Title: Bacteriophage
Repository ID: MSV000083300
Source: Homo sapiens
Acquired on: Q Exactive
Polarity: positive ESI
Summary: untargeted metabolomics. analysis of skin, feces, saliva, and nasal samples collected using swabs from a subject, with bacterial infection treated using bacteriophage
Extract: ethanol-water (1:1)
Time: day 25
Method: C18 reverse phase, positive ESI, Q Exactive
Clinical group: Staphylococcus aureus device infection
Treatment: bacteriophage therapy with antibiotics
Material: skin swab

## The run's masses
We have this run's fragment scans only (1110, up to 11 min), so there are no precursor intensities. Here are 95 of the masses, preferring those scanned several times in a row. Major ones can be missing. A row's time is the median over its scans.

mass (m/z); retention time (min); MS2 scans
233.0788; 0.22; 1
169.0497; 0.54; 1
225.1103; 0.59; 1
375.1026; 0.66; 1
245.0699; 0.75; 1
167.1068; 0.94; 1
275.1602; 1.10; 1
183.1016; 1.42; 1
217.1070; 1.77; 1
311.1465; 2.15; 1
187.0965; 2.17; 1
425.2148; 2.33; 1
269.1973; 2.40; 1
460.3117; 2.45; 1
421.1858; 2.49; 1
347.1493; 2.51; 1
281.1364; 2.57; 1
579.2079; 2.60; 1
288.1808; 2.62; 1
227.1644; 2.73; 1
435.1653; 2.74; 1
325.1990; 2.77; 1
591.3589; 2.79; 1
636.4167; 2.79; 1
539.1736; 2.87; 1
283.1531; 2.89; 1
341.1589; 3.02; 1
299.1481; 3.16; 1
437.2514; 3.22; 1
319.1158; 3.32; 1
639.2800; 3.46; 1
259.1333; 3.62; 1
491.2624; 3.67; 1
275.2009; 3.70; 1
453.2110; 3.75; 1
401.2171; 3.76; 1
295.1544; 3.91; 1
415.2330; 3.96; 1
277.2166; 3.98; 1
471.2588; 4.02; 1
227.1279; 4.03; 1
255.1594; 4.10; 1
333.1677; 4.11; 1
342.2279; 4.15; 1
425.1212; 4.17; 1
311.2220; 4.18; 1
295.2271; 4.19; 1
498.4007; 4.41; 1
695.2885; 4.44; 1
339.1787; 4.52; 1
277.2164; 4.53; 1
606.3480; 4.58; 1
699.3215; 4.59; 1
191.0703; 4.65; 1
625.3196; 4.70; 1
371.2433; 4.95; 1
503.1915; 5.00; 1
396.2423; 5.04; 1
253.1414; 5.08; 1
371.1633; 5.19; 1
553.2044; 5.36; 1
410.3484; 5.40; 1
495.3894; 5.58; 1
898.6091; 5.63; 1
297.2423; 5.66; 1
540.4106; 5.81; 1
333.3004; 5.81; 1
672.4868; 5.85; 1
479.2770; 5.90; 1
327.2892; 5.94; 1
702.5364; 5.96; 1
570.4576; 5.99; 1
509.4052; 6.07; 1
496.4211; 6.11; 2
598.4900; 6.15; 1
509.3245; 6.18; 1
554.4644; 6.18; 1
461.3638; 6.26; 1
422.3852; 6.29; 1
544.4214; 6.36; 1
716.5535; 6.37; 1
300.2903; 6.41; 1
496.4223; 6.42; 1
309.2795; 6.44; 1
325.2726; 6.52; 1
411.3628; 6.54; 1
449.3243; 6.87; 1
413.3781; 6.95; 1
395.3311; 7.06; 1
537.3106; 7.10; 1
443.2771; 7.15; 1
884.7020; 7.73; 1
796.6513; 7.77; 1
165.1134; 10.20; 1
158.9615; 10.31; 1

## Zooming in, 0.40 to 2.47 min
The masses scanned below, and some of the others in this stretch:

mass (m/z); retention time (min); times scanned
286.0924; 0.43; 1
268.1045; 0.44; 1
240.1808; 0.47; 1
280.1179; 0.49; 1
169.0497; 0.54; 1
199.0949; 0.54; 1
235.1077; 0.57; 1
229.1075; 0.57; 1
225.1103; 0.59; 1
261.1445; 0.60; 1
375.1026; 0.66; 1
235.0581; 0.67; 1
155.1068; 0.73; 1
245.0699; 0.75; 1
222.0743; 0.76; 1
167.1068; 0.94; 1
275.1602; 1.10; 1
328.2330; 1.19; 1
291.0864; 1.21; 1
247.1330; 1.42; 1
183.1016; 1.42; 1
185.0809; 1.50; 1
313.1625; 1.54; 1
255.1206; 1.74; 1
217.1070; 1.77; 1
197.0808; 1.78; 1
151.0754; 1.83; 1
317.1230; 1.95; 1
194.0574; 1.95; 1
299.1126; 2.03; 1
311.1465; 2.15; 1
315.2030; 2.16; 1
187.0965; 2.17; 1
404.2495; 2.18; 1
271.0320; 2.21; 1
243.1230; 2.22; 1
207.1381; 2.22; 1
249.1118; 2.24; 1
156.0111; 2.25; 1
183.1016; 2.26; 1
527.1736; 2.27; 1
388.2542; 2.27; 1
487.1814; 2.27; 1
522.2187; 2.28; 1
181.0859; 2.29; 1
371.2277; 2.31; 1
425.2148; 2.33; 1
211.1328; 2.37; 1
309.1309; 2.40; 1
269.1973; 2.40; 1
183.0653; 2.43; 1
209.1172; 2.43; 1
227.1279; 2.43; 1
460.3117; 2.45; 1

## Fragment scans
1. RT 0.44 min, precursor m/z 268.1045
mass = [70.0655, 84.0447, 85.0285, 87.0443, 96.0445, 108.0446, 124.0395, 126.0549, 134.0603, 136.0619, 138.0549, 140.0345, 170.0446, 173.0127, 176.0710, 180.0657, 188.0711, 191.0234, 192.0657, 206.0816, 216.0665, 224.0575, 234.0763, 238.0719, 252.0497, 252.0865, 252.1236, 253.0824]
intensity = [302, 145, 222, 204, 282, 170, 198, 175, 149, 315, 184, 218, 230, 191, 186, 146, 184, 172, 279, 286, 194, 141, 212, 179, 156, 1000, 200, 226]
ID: Fragments: 136.0619 C5H6N5+, 96.0445 C5H6NO+, 70.0655 C4H8N+. Best ion formula, uncertain: C10H14N5O4+.

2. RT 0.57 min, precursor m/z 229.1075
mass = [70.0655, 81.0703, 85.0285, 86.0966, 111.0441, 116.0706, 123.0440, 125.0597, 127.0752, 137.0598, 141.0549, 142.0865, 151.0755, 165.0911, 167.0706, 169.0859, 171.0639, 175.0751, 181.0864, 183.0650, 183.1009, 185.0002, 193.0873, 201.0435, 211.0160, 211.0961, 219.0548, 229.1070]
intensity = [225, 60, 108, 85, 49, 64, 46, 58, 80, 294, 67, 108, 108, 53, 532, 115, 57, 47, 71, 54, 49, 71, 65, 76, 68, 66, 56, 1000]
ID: Neutral losses: H2O to 211.0961, 2 H2O to 193.0873, C2H6O to 183.0650, C2H4O2 to 169.0859. Low-mass fragments fit 167.0706 C9H11O3+, 127.0752 C7H11O2+, 86.0966 C5H12N+, 85.0285 C4H5O2+, 70.0655 C4H8N+. Commonly read as 86.0966 (leucine or isoleucine immonium), 70.0655 (proline immonium), though other structures fit.

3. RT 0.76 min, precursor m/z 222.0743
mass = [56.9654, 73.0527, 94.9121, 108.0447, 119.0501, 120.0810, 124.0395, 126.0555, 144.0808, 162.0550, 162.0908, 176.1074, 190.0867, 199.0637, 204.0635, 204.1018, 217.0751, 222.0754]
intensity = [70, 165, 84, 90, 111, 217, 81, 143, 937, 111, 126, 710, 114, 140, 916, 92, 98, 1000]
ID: Neutral losses: H2O to 204.0635. Low-mass fragments fit 144.0808 C10H10N+, 126.0555 C6H8NO2+, 124.0395 C6H6NO2+, 120.0810 C8H10N+, 108.0447 C6H6NO+. Commonly read as 120.0810 (phenylalanine immonium), though other structures fit.

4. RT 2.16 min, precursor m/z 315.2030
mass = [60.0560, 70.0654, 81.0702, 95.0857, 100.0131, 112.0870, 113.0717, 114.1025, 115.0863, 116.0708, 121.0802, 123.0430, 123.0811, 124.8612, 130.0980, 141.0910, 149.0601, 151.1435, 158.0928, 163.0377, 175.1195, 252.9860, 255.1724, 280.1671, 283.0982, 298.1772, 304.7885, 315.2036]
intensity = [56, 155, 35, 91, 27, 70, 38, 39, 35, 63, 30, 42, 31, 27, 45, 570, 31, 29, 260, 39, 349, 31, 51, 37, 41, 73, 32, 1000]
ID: Fragments: 175.1195 C6H15N4O2+, 158.0928 C6H12N3O2+, 141.0910 C8H13O2+. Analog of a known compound (CCCC=CC(=O)NC(CCCNC(=N)N)C(=O)O); mass difference +44.0262, +C2H4O. (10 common, 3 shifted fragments) Likely C14H26N4O4, observed as [M+H]+. Treat the relationship as a lead only.

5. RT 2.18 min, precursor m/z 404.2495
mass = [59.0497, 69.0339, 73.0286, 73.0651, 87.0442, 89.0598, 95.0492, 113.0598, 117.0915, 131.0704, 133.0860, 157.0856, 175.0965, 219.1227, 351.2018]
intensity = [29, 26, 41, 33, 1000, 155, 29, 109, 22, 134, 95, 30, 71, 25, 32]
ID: The ion is C16H38NO10+. This ion alone may not settle the call.

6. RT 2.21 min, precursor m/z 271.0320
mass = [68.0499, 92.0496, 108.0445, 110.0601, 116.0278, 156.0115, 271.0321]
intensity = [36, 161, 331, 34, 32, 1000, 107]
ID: [M+H]+ of sulfamethizole (C9H10N4O2S2); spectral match. Cc1nnc(NS(=O)(=O)c2ccc(N)cc2)s1. Compound class: Benzenoids > Benzene and substituted derivatives.

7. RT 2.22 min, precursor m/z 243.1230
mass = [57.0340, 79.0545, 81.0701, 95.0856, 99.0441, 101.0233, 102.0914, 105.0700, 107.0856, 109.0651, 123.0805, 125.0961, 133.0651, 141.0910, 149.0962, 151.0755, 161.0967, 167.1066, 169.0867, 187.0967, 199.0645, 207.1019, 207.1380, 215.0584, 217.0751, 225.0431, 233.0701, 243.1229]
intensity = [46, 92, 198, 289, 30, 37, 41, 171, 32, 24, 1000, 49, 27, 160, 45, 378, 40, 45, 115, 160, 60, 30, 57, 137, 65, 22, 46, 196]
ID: Assigned product ions: 187.0967 C9H15O4+, 151.0755 C9H11O2+, 123.0805 C8H11O+, 105.0700 C8H9+, 95.0856 C7H11+, 81.0701 C6H9+. The ion is C12H19O5+.

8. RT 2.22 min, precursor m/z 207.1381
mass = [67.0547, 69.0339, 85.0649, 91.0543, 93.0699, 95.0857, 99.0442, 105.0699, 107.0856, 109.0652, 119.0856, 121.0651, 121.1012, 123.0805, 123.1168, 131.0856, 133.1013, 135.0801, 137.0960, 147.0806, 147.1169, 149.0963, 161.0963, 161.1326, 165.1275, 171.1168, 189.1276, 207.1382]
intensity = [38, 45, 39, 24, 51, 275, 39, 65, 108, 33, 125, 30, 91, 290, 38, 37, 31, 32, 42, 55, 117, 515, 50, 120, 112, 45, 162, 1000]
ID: Assigned product ions: 189.1276 C13H17O+, 161.1326 C12H17+, 149.0963 C10H13O+, 123.0805 C8H11O+, 119.0856 C9H11+, 95.0857 C7H11+. The ion is C13H19O2+.

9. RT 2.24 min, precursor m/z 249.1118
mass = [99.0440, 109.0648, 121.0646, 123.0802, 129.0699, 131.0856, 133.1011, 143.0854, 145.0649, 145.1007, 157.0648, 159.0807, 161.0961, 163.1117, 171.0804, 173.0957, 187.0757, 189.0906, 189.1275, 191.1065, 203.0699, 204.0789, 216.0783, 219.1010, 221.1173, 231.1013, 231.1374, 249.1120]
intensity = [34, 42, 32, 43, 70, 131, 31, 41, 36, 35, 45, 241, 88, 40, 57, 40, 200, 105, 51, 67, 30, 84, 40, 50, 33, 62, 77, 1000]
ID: Fragment formulas: 187.0757 C12H11O2+, 159.0807 C11H11O+, 131.0856 C10H11+. The ion is C14H17O4+.

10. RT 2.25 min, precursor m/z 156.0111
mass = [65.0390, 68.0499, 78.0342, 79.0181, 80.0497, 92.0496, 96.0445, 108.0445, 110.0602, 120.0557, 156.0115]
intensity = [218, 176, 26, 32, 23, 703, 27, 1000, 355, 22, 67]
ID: Assigned ions: 108.0445 C6H6NO+, 92.0496 C6H6N+. [M+H-H2O]+ of C6H7NO3S: Sulfanilic acid, Nc1ccc(S(=O)(=O)O)cc1. Likely class: Benzene and substituted derivatives.
Structure candidates for C6H7NO3S [M+H-H2O]+, most likely first: 99% Sulfanilic acid, Nc1ccc(S(=O)(=O)O)cc1 | 1% something else

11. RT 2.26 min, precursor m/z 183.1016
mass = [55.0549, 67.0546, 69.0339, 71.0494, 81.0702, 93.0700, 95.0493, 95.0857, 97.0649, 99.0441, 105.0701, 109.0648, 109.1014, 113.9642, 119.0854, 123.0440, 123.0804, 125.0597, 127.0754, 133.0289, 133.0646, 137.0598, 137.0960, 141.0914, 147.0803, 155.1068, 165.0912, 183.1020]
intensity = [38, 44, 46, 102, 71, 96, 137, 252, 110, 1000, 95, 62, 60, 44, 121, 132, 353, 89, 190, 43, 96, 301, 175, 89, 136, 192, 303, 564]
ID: Fragment formulas: 165.0912 C10H13O2+, 123.0804 C8H11O+, 99.0441 C5H7O2+. The ion is C10H15O3+.

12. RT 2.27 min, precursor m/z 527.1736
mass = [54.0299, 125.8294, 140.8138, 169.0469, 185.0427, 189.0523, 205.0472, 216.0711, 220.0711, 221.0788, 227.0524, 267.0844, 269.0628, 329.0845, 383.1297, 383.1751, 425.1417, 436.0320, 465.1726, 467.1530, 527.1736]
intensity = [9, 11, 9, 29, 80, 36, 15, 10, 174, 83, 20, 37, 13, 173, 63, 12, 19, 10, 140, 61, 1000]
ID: Assigned product ions: 465.1726 C21H30NaO10+, 329.0845 C12H18NaO9+, 221.0788 C10H14NaO4+. C22H32NaO13+; most likely C22H32O13 as [M+Na]+. No structure assigned. Likely class: Saccharolipids.
Structure candidates for C22H32O13 [M+Na]+, most likely first: 10% COc1cc(CCO)cc(OC)c1OC1OC(COC(=O)CC(C)(O)CC(=O)O)C(O)C(O)C1O (in silico) | 4% COc1cc(CC(O)CO)ccc1OC1OC(COC(=O)CC(C)(O)CC(=O)O)C(O)C(O)C1O (in silico) | 86% something else

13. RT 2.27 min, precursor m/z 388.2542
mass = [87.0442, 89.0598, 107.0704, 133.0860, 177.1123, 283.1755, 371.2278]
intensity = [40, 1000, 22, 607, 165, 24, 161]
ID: Fragment formulas: 133.0860 C6H13O3+, 89.0598 C4H9O2+. [M+NH4]+ of C16H34O9: Octaethylene glycol, OCCOCCOCCOCCOCCOCCOCCOCCO.
Structure candidates for C16H34O9 [M+NH4]+, most likely first: 91% Octaethylene glycol, OCCOCCOCCOCCOCCOCCOCCOCCO | 9% something else

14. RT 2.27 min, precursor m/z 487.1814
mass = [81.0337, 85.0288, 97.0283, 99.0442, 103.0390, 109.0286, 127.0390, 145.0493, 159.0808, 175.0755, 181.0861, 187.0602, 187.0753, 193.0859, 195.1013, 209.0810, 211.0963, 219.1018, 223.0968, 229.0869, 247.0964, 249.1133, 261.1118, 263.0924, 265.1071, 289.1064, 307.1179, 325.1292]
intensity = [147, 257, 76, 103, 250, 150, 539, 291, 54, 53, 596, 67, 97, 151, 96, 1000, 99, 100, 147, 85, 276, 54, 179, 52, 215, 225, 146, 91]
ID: Assigned ions: 209.0810 C11H13O4+, 181.0861 C10H13O3+, 127.0390 C6H7O3+. The ion is C22H31O12+.

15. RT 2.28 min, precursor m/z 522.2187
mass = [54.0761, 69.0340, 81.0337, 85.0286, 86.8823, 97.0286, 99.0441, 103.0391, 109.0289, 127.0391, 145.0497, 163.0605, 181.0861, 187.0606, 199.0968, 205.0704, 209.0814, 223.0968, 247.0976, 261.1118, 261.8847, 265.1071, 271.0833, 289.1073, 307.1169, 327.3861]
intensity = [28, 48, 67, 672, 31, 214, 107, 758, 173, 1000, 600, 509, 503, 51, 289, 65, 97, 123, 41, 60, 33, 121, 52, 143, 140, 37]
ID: Appears at about the same time as scan 12, and together they fit one molecule, C22H32O13, as [M+Na]+ there and [M+NH4]+ here. So this ion is probably C22H36NO13+.

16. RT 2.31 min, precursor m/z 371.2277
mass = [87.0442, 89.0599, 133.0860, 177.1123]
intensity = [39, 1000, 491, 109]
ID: Elutes with scan 13, and together they fit one molecule, C16H34O9, as [M+NH4]+ there and [M+H]+ here. So this ion is probably C16H35O9+.

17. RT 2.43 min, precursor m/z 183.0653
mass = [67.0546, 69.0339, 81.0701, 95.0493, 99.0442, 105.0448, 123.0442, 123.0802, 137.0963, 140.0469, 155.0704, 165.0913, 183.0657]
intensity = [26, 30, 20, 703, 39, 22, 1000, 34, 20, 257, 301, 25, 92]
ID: Assigned ions: 155.0704 C8H11O3+, 123.0442 C7H7O2+, 95.0493 C6H7O+. Level 2: Syringaldehyde | C9H10O4 | [M+H]+ | COc1cc(C=O)cc(OC)c1O

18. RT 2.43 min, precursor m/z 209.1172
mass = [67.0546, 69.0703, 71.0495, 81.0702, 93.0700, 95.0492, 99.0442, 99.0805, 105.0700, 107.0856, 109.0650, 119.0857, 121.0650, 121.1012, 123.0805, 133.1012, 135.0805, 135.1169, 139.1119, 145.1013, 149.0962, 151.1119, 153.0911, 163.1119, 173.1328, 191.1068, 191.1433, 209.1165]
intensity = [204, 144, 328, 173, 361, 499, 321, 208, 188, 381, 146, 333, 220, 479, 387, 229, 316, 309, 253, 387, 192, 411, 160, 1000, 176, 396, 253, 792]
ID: Peaks explained: 163.1119 C11H15O+, 151.1119 C10H15O+, 121.1012 C9H13+, 95.0492 C6H7O+. The ion is C12H17O3+.

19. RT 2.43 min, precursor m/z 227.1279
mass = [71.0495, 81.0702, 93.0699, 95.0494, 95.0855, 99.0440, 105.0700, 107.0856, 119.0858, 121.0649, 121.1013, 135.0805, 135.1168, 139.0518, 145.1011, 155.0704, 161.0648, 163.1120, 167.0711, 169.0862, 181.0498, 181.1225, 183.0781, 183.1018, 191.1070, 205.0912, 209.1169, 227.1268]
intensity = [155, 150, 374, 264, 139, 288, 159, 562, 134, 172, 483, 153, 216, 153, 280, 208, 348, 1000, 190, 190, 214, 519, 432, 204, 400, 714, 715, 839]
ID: Assigned product ions: 209.1169 C12H17O3+, 163.1120 C11H15O+. C12H19O4+; most likely C12H18O4 as [M+H]+. No structure assigned.

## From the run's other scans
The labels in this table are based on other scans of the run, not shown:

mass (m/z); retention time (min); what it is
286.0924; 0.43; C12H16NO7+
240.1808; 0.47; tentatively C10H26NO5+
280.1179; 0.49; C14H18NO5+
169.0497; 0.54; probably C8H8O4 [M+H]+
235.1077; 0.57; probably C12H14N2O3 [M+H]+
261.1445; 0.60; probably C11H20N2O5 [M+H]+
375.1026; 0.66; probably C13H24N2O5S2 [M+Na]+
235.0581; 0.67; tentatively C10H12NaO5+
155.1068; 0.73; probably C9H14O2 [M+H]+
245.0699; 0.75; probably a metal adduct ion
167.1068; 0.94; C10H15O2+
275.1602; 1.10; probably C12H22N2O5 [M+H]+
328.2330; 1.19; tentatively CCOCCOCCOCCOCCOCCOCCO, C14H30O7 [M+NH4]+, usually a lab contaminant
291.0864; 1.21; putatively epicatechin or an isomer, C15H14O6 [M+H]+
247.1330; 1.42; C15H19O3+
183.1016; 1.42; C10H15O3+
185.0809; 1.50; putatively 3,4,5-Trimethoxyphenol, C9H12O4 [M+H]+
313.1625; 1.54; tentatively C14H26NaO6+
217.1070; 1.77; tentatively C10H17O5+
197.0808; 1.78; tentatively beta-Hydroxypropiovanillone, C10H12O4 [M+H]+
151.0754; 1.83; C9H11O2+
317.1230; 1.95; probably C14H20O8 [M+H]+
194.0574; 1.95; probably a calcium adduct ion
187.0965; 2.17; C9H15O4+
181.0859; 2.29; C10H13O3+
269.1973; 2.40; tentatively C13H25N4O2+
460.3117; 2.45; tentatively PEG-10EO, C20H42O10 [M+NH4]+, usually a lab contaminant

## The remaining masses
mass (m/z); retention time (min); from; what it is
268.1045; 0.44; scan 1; tentatively C10H14N5O4+
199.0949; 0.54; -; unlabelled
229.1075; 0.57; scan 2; unlabelled
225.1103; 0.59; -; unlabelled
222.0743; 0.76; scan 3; unlabelled
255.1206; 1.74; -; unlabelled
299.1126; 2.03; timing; probably [M+H-H2O]+ of the molecule that gives 317.1230 (C14H20O8)
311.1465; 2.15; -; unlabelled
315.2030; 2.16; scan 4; probably C14H26N4O4 [M+H]+
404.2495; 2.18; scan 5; probably C16H38NO10+
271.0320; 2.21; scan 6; putatively sulfamethizole, C9H10N4O2S2 [M+H]+, often an added standard
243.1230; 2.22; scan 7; C12H19O5+
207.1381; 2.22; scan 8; C13H19O2+
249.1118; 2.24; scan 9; C14H17O4+
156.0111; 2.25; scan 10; Sulfanilic acid, C6H7NO3S [M+H-H2O]+, usually a lab contaminant
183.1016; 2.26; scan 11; C10H15O3+
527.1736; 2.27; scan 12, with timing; probably [M+Na]+ of the molecule that gives 522.2187 (C22H32O13)
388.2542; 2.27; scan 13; Octaethylene glycol, C16H34O9 [M+NH4]+, usually a lab contaminant
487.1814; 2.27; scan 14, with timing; probably [M+H-H2O]+ of the molecule that gives 522.2187 (C22H32O13)
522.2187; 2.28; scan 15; probably C22H32O13 [M+NH4]+
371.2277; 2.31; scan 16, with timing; probably [M+H]+ of the molecule that gives 388.2542 (Octaethylene glycol), usually a lab contaminant
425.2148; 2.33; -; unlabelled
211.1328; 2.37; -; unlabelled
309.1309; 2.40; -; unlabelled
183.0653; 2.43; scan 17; putatively Syringaldehyde, C9H10O4 [M+H]+
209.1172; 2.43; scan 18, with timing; probably [M+H-H2O]+ of the molecule that gives 227.1279 (C12H18O4)
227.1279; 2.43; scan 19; probably C12H18O4 [M+H]+

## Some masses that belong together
- At 1.95 min, 2 masses probably come from one molecule, C14H20O8: 317.1230 [M+H]+ and 299.1126 [M+H-H2O]+.
- At 2.27 min, 2 masses probably come from one molecule, Octaethylene glycol (C16H34O9), usually a lab contaminant: 388.2542 [M+NH4]+ and 371.2277 [M+H]+.
- At 2.28 min, 3 masses probably come from one molecule, C22H32O13: 522.2187 [M+NH4]+, 527.1736 [M+Na]+ and 487.1814 [M+H-H2O]+.
- At 2.43 min, 2 masses probably come from one molecule, C12H18O4: 227.1279 [M+H]+ and 209.1172 [M+H-H2O]+.